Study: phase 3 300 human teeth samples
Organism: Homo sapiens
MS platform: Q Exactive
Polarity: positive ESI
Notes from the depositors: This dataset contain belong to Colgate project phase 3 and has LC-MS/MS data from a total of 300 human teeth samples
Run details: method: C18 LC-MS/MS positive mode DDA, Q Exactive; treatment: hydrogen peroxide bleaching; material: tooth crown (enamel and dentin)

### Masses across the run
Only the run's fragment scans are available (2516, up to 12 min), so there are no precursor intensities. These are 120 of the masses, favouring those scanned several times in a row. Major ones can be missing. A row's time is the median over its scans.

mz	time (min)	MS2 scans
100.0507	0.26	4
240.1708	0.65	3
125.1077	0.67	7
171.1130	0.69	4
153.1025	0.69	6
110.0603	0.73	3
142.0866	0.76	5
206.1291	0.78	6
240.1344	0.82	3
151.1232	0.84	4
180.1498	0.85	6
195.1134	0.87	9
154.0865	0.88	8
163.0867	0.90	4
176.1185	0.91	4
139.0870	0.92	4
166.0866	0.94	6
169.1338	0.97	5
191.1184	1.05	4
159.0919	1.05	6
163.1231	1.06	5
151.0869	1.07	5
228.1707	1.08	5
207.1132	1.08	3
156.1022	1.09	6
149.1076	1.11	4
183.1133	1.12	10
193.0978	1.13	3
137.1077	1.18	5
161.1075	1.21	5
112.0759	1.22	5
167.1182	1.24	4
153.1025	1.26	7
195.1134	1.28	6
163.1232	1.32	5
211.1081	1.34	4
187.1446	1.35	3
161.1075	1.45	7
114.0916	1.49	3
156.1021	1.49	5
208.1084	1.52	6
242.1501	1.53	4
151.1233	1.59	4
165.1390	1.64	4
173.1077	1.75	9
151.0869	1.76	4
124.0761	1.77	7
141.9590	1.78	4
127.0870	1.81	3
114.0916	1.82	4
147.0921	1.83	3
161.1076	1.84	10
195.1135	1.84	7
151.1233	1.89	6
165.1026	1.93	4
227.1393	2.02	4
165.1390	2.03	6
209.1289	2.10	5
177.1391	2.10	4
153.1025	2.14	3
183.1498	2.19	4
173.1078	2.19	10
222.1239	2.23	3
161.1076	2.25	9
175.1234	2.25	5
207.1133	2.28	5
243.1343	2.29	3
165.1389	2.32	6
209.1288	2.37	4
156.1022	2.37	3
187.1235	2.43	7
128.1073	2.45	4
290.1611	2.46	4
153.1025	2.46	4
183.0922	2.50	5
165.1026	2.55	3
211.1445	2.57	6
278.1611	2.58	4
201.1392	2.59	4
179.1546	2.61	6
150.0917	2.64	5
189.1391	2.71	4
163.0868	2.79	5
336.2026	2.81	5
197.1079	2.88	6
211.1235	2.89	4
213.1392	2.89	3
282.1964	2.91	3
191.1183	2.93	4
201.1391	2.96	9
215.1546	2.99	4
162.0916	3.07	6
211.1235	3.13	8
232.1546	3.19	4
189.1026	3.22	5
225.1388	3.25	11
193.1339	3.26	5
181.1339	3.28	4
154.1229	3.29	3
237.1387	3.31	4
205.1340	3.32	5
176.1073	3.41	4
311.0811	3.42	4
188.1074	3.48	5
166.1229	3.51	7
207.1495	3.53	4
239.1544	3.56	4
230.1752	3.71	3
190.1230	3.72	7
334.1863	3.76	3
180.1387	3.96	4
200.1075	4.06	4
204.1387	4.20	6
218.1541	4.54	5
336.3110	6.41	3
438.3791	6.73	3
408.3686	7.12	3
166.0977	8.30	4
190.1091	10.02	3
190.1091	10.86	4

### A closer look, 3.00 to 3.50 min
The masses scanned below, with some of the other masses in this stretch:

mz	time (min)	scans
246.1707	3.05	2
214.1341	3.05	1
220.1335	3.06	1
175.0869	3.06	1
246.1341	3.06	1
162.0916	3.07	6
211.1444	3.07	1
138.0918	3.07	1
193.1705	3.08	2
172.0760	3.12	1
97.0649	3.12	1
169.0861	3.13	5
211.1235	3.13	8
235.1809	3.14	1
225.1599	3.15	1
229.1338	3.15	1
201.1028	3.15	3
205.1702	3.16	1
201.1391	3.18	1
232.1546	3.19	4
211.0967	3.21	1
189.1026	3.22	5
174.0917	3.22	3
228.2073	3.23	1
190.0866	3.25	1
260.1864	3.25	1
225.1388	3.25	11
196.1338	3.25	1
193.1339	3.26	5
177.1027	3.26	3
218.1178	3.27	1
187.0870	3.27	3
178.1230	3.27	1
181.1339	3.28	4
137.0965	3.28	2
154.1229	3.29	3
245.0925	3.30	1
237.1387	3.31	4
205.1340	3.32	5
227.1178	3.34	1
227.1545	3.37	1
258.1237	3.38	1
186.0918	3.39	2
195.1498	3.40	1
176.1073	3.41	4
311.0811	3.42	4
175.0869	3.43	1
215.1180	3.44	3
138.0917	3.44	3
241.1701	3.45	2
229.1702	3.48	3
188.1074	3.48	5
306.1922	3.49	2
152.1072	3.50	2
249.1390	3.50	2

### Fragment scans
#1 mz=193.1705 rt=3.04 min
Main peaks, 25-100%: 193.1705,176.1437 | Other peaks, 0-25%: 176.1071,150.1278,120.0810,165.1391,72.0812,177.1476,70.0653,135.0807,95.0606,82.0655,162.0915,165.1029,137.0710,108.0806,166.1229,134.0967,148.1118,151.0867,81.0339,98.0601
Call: Ion C12H21N2+, likely [M+H]+ of C12H20N2; structure open. (p = 0.86).
Annotated peaks: 193.1705: C12H21N2+ precursor; 176.1437: C12H18N+ (NH3 lost); 165.1391: C10H17N2+ (C2H4 lost); 150.1278: C10H16N+ (C2H5N lost); 148.1118: C10H14N+ (C2H7N lost); 134.0967: C9H12N+ (C3H9N lost); 120.0810: C8H10N+ (C4H11N lost); 108.0806: C7H10N+ (C5H11N lost); 95.0606: C5H7N2+ (C7H14 lost); 82.0655: C5H8N+; 72.0812: C4H10N+; 70.0653: C4H8N+

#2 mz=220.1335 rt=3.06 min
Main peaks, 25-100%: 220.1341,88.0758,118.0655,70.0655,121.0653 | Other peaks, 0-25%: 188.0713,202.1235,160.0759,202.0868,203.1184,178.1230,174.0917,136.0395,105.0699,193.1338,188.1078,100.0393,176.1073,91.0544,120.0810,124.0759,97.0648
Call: Ion formula C13H18NO2+; adduct and structure open. (p = 1.00).
Annotated peaks: 220.1341: C13H18NO2+ precursor; 202.1235: C13H16NO+ (H2O lost); 188.1078: C12H14NO+ (CH4O lost); 178.1230: C11H16NO+ (C2H2O lost); 176.1073: C11H14NO+ (C2H4O lost); 174.0917: C11H12NO+ (C2H6O lost); 160.0759: C10H10NO+ (C3H8O lost); 136.0395: C7H6NO2+ (C6H12 lost); 124.0759: C7H10NO+ (C6H8O lost); 121.0653: C8H9O+ (C5H9NO lost); 120.0810: C8H10N+; 118.0655: C8H8N+; 105.0699: C8H9+; 100.0393: C4H6NO2+; 97.0648: C6H9O+; 91.0544: C7H7+; 88.0758: C4H10NO+; 70.0655: C4H8N+

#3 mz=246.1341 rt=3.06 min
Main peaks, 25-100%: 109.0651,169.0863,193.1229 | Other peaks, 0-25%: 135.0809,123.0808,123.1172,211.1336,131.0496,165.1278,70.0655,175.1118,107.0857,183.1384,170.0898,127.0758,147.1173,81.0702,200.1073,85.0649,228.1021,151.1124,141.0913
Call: Ion C11H20NO5+, likely [M+NH4]+ of C11H16O5; structure open. (p = 0.96).
Annotated peaks: 169.0863: C9H13O3+ (C2H7NO2 lost); 151.1124: C10H15O+ (CH5NO4 lost); 141.0913: C8H13O2+; 135.0809: C9H11O+; 131.0496: C9H7O+; 127.0758: C7H11O2+; 123.1172: C9H15+; 123.0808: C8H11O+; 109.0651: C7H9O+; 107.0857: C8H11+; 85.0649: C5H9O+; 81.0702: C6H9+

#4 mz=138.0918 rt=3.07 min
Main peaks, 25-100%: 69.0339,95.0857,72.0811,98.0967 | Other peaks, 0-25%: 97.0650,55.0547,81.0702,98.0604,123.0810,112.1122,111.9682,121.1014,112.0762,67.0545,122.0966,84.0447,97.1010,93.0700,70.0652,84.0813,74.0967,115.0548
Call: Ion formula C8H12NO+; adduct and structure open. (p = 0.96).
Annotated peaks: 112.0762: C6H10NO+ (C2H2 lost); 98.0604: C5H8NO+ (C3H4 lost); 97.0650: C6H9O+ (C2H3N lost); 95.0857: C7H11+ (HNCO lost); 93.0700: C7H9+ (CH3NO lost); 84.0813: C5H10N+ (C3H2O lost); 84.0447: C4H6NO+ (C4H6 lost); 81.0702: C6H9+ (C2H3NO lost); 72.0811: C4H10N+ (C4H2O lost); 70.0652: C4H8N+ (C4H4O lost); 69.0339: C4H5O+ (C4H7N lost); 67.0545: C5H7+ (C3H5NO lost); 55.0547: C4H7+ (C4H5NO lost)

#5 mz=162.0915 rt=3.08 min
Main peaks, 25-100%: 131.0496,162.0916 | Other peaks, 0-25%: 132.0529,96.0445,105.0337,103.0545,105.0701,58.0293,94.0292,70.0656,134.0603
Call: Ion formula C10H12NO+; adduct and structure open. (p = 1.00).
Annotated peaks: 162.0916: C10H12NO+ precursor; 131.0496: C9H7O+ (CH5N lost); 105.0701: C8H9+ (C2H3NO lost); 105.0337: C7H5O+ (C3H7N lost); 103.0545: C8H7+ (C2H5NO lost); 96.0445: C5H6NO+ (C5H6 lost); 58.0293: C2H4NO+

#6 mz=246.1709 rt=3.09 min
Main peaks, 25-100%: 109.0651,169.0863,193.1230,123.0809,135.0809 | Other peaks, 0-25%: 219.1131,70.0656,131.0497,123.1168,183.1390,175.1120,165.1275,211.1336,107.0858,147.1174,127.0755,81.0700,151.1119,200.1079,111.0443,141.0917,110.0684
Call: Ion formula C12H24NO4+; adduct and structure open. (p = 1.00).
Annotated peaks: 211.1336: C12H19O3+ (H2O + NH3 lost); 193.1230: C12H17O2+ (2 H2O + NH3 lost); 183.1390: C11H19O2+ (CH5NO2 lost); 175.1120: C12H15O+; 169.0863: C9H13O3+; 165.1275: C11H17O+; 151.1119: C10H15O+; 147.1174: C11H15+; 141.0917: C8H13O2+; 135.0809: C9H11O+; 131.0497: C9H7O+; 127.0755: C7H11O2+; 123.1168: C9H15+; 123.0809: C8H11O+; 111.0443: C6H7O2+; 109.0651: C7H9O+; 107.0858: C8H11+; 81.0700: C6H9+

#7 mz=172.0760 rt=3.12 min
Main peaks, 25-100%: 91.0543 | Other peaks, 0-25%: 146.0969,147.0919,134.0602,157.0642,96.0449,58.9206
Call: Ion formula C11H10NO+; adduct and structure open. (p = 0.99).
Annotated peaks: 134.0602: C8H8NO+ (C3H2 lost); 96.0449: C5H6NO+ (C6H4 lost); 91.0543: C7H7+ (C4H3NO lost)

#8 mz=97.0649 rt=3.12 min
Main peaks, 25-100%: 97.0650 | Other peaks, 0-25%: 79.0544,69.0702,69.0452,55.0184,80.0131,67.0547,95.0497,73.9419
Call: Ion formula C6H9O+; adduct and structure open. (p = 1.00).
Annotated peaks: 97.0650: C6H9O+ precursor; 79.0544: C6H7+ (H2O lost); 69.0702: C5H9+ (CO lost); 67.0547: C5H7+ (CH2O lost); 55.0184: C3H3O+ (C3H6 lost)

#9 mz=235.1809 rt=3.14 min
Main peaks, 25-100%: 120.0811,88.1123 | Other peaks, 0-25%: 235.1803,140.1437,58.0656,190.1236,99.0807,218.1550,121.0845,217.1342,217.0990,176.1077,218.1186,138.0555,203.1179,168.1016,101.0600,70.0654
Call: Ion C14H23N2O+, likely [M+H]+ of C14H22N2O; structure open. (p = 0.95). Likely class: Carboxylic acids and derivatives.
Annotated peaks: 235.1803: C14H23N2O+ precursor; 218.1550: C14H20NO+ (NH3 lost); 190.1236: C12H16NO+ (C2H7N lost); 140.1437: C9H18N+ (C5H5NO lost); 120.0811: C8H10N+; 99.0807: C6H11O+; 88.1123: C5H14N+; 58.0656: C3H8N+

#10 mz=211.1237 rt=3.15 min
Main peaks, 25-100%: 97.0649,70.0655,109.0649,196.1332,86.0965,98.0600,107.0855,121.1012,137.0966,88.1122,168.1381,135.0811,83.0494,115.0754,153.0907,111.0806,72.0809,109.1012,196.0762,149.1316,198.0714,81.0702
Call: Tentative composition C14H15N2+. This scan alone may not settle the call. Some main peaks are unassigned, so the spectrum may be mixed.

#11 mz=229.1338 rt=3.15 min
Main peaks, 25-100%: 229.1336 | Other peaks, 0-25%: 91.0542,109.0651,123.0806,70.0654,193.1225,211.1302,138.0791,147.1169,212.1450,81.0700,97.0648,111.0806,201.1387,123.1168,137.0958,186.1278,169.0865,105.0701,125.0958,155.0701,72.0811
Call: Ion C14H17N2O+, likely [M+H]+ of C14H16N2O; structure open. (p = 0.92).
Annotated peaks: 229.1336: C14H17N2O+ precursor; 201.1387: C13H17N2+ (CO lost); 186.1278: C13H16N+ (HNCO lost); 147.1169: C11H15+ (C3H2N2O lost); 138.0791: C7H10N2O+•; 137.0958: C9H13O+ (C5H4N2 lost); 125.0958: C8H13O+; 123.0806: C8H11O+; 111.0806: C7H11O+; 109.0651: C7H9O+; 105.0701: C8H9+; 97.0648: C6H9O+; 91.0542: C7H7+; 81.0700: C6H9+; 72.0811: C4H10N+; 70.0654: C4H8N+

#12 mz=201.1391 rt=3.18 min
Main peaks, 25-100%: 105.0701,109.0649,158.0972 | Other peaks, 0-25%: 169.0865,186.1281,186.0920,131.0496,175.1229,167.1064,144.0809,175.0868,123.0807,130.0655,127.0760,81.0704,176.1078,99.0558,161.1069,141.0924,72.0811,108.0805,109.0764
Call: Tentative composition C13H17N2+. (p = 0.53).
Annotated peaks: 175.1229: C11H15N2+ (C2H2 lost); 161.1069: C10H13N2+ (C3H4 lost); 158.0972: C11H12N+ (C2H5N lost); 144.0809: C10H10N+ (C3H7N lost); 130.0655: C9H8N+ (C4H9N lost); 109.0764: C6H9N2+ (C7H8 lost); 108.0805: C7H10N+ (C6H7N lost); 105.0701: C8H9+ (C5H8N2 lost); 81.0704: C6H9+; 72.0811: C4H10N+

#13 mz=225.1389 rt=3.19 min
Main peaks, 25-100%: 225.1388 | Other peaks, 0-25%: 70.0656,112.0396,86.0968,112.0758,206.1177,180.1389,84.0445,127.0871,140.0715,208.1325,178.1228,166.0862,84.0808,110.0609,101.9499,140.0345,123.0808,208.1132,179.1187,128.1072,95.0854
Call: Neutral losses: NH3 to 208.1132. Small ions: 95.0854 C7H11+, 86.0968 C5H12N+. Commonly read as 86.0968 (leucine or isoleucine immonium), though other structures fit.

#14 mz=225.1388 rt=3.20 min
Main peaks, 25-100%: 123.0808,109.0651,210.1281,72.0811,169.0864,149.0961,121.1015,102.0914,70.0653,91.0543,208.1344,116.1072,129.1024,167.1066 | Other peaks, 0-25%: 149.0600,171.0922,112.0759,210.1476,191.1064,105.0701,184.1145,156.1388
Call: Tentative composition C15H17N2+. May be an in-source fragment. Some main peaks are unassigned, so the spectrum may be mixed.

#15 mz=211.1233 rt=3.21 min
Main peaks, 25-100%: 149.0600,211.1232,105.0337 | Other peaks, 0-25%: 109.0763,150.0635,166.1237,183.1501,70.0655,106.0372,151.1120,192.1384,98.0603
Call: Tentative composition C14H15N2+. The call may need more than this one scan. Some main peaks are unassigned, so the spectrum may be mixed.

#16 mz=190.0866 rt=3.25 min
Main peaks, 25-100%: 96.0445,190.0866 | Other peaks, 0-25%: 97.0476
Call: Ion formula C11H12NO2+; adduct and structure open. (p = 0.97).
Annotated peaks: 190.0866: C11H12NO2+ precursor; 96.0445: C5H6NO+ (C6H6O lost)

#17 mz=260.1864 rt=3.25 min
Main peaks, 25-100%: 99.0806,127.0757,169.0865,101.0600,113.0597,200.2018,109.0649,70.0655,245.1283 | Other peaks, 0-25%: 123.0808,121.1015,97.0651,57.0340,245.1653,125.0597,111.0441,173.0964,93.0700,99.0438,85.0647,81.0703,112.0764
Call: Ion formula C13H26NO4+; adduct and structure open. (p = 0.97).
Annotated peaks: 127.0757: C7H11O2+; 125.0597: C7H9O2+; 123.0808: C8H11O+; 121.1015: C9H13+; 113.0597: C6H9O2+; 111.0441: C6H7O2+; 109.0649: C7H9O+; 101.0600: C5H9O2+; 99.0806: C6H11O+; 99.0438: C5H7O2+; 97.0651: C6H9O+; 93.0700: C7H9+; 85.0647: C5H9O+; 81.0703: C6H9+; 57.0340: C3H5O+

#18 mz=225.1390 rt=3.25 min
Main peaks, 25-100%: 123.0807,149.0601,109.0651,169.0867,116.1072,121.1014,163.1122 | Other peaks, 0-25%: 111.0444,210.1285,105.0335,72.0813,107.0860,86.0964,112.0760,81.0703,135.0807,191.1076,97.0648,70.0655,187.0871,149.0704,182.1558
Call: Tentative composition C15H17N2+. May be an in-source fragment. Some main peaks are unassigned, so the spectrum may be mixed.

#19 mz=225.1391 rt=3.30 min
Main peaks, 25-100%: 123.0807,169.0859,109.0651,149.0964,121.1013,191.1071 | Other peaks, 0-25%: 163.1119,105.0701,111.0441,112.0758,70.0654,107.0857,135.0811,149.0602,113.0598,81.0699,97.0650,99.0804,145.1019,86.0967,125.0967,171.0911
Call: Small ions: 145.1019 C11H13+, 121.1013 C9H13+, 107.0857 C8H11+, 105.0701 C8H9+, 86.0967 C5H12N+, 81.0699 C6H9+.

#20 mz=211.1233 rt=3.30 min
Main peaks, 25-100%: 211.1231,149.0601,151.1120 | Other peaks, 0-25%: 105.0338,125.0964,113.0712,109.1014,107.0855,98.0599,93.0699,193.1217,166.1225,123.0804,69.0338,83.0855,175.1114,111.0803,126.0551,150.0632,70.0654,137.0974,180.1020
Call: Small ions: 109.1014 C8H13+, 107.0855 C8H11+, 93.0699 C7H9+, 83.0855 C6H11+.

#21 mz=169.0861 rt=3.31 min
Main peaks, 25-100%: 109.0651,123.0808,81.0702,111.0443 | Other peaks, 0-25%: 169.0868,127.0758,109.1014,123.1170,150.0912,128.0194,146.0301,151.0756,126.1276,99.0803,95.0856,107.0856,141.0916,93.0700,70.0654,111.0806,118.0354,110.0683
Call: Ion formula C9H13O3+; adduct and structure open. (p = 1.00).
Annotated peaks: 169.0868: C9H13O3+ precursor; 151.0756: C9H11O2+ (H2O lost); 141.0916: C8H13O2+ (CO lost); 127.0758: C7H11O2+ (C2H2O lost); 123.0808: C8H11O+ (CH2O2 lost); 111.0806: C7H11O+ (C2H2O2 lost); 111.0443: C6H7O2+ (C3H6O lost); 109.0651: C7H9O+ (C2H4O2 lost); 107.0856: C8H11+ (CH2O3 lost); 99.0803: C6H11O+ (C3H2O2 lost); 95.0856: C7H11+ (C2H2O3 lost); 93.0700: C7H9+ (C2H4O3 lost); 81.0702: C6H9+ (C3H4O3 lost)

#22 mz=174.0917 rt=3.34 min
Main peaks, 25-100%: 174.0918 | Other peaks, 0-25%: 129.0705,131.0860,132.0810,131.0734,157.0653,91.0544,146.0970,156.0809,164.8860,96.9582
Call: Ion formula C11H12NO+; adduct and structure open. (p = 1.00).
Annotated peaks: 174.0918: C11H12NO+ precursor; 157.0653: C11H9O+ (NH3 lost); 156.0809: C11H10N+ (H2O lost); 146.0970: C10H12N+ (CO lost); 132.0810: C9H10N+ (C2H2O lost); 131.0860: C10H11+ (HNCO lost); 129.0705: C10H9+ (CH3NO lost); 91.0544: C7H7+ (C4H5NO lost)

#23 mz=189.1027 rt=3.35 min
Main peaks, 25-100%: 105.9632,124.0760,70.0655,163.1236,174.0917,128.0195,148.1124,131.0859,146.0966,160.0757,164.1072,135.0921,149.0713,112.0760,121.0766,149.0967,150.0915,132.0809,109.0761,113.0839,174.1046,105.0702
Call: Ion C11H13N2O+, likely [M+H]+ of C11H12N2O; structure open. This scan alone may not settle the call. (p = 0.75).
Annotated peaks: 160.0757: C10H10NO+ (CH3N lost); 150.0915: C9H12NO+ (C2HN lost); 149.0967: C10H13O+ (CN2 lost); 149.0713: C8H9N2O+ (C3H4 lost); 146.0966: C10H12N+ (HNCO lost); 135.0921: C8H11N2+ (C3H2O lost); 132.0809: C9H10N+ (C2H3NO lost); 131.0859: C10H11+ (CH2N2O lost); 124.0760: C7H10NO+ (C4H3N lost); 121.0766: C7H9N2+ (C4H4O lost); 112.0760: C6H10NO+ (C5H3N lost); 109.0761: C6H9N2+ (C5H4O lost); 105.0702: C8H9+ (C3H4N2O lost); 70.0655: C4H8N+

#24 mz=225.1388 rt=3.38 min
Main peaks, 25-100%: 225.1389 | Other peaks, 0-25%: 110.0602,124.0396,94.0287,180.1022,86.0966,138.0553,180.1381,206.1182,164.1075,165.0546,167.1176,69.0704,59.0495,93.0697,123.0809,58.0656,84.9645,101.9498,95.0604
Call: Small ions: 95.0604 C5H7N2+, 93.0697 C7H9+, 86.0966 C5H12N+, 58.0656 C3H8N+. Commonly read as 86.0966 (leucine or isoleucine immonium), though other structures fit.

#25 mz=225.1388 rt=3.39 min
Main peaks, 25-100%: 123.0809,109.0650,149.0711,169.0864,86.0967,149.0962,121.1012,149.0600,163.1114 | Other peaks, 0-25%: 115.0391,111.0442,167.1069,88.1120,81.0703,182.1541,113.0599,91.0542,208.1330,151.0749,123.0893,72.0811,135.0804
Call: Small ions: 121.1012 C9H13+, 91.0542 C7H7+, 88.1120 C5H14N+, 86.0967 C5H12N+, 72.0811 C4H10N+. Commonly read as 86.0967 (leucine or isoleucine immonium), though other structures fit.

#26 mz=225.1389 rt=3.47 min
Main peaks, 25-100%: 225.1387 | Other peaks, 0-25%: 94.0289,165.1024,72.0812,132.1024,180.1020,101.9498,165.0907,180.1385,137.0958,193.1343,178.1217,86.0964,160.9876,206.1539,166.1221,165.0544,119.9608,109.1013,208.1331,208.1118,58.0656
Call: Neutral losses: NH3 to 208.1118. Small ions: 132.1024 C6H14NO2+, 109.1013 C8H13+, 86.0964 C5H12N+, 72.0812 C4H10N+, 58.0656 C3H8N+.

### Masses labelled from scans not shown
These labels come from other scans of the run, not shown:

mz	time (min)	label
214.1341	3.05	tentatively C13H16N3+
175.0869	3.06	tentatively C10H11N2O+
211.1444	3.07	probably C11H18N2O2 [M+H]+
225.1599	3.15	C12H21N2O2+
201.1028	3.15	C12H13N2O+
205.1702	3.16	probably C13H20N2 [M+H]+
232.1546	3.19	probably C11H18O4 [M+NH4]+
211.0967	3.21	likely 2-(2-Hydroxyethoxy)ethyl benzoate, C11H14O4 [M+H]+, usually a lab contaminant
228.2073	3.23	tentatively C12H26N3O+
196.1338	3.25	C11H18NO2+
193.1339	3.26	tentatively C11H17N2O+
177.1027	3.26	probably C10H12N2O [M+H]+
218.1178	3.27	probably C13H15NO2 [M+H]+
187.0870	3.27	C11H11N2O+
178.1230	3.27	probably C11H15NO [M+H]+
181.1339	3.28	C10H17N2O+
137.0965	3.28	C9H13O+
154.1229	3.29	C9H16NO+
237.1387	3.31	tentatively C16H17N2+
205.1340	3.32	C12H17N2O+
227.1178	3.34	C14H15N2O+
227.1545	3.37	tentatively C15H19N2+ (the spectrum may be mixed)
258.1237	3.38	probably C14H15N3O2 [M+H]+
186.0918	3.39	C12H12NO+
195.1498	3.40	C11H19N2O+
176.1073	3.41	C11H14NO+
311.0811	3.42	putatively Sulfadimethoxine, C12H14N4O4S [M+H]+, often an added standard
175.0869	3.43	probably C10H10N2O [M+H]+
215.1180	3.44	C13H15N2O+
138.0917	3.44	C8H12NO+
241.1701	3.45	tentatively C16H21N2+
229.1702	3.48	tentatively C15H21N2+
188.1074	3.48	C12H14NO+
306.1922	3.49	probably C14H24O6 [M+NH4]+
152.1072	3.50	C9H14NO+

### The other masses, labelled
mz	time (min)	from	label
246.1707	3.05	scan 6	C12H24NO4+
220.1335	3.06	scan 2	C13H18NO2+
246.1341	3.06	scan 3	probably C11H16O5 [M+NH4]+
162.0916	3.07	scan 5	C10H12NO+
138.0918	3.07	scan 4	C8H12NO+
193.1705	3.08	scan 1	probably C12H20N2 [M+H]+
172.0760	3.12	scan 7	C11H10NO+
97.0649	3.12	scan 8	C6H9O+
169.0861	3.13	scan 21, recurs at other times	C9H13O3+ (perhaps background, or a peak's tail)
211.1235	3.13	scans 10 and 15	tentatively C14H15N2+ (the spectrum may be mixed)
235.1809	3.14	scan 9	probably C14H22N2O [M+H]+
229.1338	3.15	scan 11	probably C14H16N2O [M+H]+
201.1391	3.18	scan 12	tentatively C13H17N2+
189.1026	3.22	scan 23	probably C11H12N2O [M+H]+
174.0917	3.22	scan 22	C11H12NO+
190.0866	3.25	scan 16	C11H12NO2+
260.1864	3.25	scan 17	C13H26NO4+
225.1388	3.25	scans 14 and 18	tentatively C15H17N2+ (the spectrum may be mixed)
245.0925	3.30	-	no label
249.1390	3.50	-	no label